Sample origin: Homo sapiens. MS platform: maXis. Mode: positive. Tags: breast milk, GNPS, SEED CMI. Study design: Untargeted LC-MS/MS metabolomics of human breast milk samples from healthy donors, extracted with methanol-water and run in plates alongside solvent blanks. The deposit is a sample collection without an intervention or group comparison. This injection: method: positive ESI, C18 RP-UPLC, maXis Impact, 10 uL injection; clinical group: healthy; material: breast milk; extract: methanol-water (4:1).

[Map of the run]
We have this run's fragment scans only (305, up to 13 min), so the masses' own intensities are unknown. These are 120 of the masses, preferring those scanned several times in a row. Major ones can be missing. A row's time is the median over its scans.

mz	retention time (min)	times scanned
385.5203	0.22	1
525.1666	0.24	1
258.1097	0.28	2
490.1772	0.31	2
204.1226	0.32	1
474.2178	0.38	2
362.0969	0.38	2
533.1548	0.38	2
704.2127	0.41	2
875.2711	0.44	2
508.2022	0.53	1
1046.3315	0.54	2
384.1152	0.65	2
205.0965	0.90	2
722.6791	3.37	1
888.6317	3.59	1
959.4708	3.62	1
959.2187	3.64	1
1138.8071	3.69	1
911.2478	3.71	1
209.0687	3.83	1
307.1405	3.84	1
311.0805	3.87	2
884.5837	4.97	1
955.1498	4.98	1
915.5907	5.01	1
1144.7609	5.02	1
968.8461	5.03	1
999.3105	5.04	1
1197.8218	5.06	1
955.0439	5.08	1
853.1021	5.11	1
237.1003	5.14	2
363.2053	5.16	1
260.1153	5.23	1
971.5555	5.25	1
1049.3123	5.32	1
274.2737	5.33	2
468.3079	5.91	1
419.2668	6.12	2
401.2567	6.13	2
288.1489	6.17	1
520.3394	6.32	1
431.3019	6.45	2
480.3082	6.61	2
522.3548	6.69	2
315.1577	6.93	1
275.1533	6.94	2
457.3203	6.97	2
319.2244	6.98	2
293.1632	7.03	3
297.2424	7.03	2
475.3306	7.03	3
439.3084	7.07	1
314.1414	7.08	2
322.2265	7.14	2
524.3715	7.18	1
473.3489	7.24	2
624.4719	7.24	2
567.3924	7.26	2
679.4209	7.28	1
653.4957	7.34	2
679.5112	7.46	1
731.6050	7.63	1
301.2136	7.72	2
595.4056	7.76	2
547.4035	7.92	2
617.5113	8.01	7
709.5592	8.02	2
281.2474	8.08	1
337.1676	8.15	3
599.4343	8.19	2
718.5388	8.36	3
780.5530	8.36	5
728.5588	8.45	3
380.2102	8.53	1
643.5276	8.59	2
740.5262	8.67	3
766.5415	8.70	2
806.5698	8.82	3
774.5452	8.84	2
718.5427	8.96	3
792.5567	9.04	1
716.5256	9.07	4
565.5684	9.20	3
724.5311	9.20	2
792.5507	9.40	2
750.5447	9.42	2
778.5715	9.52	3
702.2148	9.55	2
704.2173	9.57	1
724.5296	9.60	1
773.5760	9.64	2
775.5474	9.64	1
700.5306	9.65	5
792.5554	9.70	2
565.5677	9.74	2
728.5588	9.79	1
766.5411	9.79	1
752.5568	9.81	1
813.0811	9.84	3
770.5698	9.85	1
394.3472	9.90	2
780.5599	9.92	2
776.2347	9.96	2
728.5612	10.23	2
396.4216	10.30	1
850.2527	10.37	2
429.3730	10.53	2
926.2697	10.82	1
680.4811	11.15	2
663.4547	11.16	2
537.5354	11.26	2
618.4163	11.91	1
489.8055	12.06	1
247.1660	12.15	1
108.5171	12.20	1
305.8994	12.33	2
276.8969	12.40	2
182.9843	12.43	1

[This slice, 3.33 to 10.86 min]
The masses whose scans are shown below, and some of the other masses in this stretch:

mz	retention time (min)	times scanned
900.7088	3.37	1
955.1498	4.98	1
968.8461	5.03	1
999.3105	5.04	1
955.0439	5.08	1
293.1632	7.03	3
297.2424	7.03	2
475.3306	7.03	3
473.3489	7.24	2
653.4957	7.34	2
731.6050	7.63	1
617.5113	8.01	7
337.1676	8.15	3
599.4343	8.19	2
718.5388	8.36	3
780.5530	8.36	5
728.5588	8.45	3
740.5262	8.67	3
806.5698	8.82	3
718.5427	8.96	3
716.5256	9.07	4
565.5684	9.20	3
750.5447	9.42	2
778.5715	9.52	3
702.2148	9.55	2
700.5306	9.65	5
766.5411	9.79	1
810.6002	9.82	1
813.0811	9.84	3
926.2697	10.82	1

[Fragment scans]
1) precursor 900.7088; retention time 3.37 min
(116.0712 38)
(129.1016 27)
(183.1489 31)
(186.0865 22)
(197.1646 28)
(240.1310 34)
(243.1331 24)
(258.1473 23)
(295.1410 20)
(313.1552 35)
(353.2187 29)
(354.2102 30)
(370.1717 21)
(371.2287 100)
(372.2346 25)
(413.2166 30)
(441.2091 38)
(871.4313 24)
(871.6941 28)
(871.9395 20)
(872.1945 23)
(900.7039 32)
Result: Ion formula probably C58H94NO6+. This scan alone may not settle the call.

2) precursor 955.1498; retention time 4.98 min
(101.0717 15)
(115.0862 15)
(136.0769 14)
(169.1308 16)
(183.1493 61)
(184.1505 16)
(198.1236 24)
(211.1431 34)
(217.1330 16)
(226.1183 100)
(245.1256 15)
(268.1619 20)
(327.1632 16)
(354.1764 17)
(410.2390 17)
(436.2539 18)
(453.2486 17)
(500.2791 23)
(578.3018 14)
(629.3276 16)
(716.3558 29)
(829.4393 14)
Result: Low-mass fragments fit 115.0862 C5H11N2O+, 101.0717 C4H9N2O+.

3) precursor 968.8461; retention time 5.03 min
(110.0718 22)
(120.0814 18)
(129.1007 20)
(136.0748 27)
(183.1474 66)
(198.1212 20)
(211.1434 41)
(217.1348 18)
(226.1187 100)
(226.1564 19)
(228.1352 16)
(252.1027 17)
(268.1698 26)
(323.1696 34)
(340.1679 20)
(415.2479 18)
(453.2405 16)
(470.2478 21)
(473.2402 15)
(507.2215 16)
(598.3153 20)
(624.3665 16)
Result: Low-mass fragments fit 120.0814 C8H10N+.

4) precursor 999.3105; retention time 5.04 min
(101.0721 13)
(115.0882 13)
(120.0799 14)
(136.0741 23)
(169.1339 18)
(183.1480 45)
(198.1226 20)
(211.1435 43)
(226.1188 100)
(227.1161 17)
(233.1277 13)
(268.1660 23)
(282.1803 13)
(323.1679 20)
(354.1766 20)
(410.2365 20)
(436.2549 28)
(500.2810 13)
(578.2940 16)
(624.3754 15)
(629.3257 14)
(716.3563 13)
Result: Low-mass fragments fit 169.1339 C9H17N2O+, 120.0799 C8H10N+.

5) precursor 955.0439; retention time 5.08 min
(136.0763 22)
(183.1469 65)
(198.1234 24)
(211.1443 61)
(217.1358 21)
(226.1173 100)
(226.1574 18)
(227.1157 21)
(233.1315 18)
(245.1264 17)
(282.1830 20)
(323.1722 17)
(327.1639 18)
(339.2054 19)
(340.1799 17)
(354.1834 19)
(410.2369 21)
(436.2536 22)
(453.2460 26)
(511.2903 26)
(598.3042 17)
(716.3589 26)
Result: Low-mass fragments fit 136.0763 C8H10NO+.

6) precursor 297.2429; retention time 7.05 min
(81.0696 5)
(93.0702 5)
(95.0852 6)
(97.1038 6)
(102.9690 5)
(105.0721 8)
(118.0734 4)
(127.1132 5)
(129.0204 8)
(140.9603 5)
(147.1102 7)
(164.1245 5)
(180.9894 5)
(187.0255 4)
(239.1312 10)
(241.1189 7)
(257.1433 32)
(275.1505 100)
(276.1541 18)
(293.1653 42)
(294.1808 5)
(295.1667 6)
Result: Ion formula probably C18H33O3+. This scan alone may not settle the call. Much of the strong signal is not assigned to this ion.

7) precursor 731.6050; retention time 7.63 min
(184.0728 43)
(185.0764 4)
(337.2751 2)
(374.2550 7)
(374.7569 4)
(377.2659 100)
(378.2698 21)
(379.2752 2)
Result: The ion is C41H84N2O6P+.

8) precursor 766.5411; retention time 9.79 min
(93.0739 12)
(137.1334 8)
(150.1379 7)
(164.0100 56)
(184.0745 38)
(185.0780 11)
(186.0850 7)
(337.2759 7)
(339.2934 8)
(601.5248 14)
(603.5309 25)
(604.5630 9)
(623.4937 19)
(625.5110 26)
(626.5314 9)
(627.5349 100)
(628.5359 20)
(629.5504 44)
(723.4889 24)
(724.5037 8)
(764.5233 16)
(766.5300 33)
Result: Tentatively the lipid PE 38:5 (C43H76NO8P, [M+H]+).
Assigned peaks:
- 629.5504 C41H73O4+
- 627.5349 C41H71O4+
- 604.5630 C39H74NO3+
- 164.0100 C4H7NO4P+
- 137.1334 C10H17+

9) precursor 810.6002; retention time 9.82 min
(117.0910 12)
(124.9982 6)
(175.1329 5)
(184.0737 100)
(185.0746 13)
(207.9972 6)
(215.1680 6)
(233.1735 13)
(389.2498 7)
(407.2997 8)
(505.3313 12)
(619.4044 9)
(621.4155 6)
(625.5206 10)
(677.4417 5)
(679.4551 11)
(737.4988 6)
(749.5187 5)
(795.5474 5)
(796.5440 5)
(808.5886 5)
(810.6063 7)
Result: C46H85NO8P+; most likely C46H84NO8P as [M+H]+. No structure assigned.
Assigned peaks:
- 810.6063 precursor
- 679.4551 C38H66NO7P+•
- 625.5206 C41H69O4+
- 233.1735 C12H25O4+
- 184.0737 C5H15NO4P+
- 175.1329 C9H19O3+
- 117.0910 C6H13O2+

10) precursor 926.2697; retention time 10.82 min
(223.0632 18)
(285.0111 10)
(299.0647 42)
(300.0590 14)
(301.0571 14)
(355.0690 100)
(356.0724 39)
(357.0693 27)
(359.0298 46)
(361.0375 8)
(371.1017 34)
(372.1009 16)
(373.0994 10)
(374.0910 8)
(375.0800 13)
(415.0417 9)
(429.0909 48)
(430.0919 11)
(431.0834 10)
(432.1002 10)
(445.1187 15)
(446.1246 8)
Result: Reads as siloxane background ion.

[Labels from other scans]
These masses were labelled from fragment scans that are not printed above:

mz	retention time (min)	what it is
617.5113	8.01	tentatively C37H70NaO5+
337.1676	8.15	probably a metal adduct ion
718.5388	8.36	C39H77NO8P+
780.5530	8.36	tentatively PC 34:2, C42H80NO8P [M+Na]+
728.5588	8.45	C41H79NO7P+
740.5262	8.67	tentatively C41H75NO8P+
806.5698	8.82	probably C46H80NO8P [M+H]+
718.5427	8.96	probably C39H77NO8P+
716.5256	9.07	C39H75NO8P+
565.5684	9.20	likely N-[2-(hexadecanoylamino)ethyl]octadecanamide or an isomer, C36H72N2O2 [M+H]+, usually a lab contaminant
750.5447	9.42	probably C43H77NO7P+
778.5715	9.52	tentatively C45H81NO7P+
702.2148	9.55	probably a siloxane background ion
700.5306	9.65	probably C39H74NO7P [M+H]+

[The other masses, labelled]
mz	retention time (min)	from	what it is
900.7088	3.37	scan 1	tentatively C58H94NO6+
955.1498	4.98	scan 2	unknown
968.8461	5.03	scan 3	unknown
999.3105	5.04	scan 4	unknown
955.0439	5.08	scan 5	unknown
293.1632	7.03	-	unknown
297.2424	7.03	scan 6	tentatively C18H33O3+ (the spectrum may be mixed)
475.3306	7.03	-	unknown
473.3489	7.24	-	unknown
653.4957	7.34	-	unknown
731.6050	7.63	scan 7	probably C41H84N2O6P+
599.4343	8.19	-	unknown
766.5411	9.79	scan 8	tentatively PE 38:5, C43H76NO8P [M+H]+
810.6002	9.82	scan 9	probably C46H84NO8P [M+H]+
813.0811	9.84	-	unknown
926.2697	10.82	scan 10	probably a siloxane background ion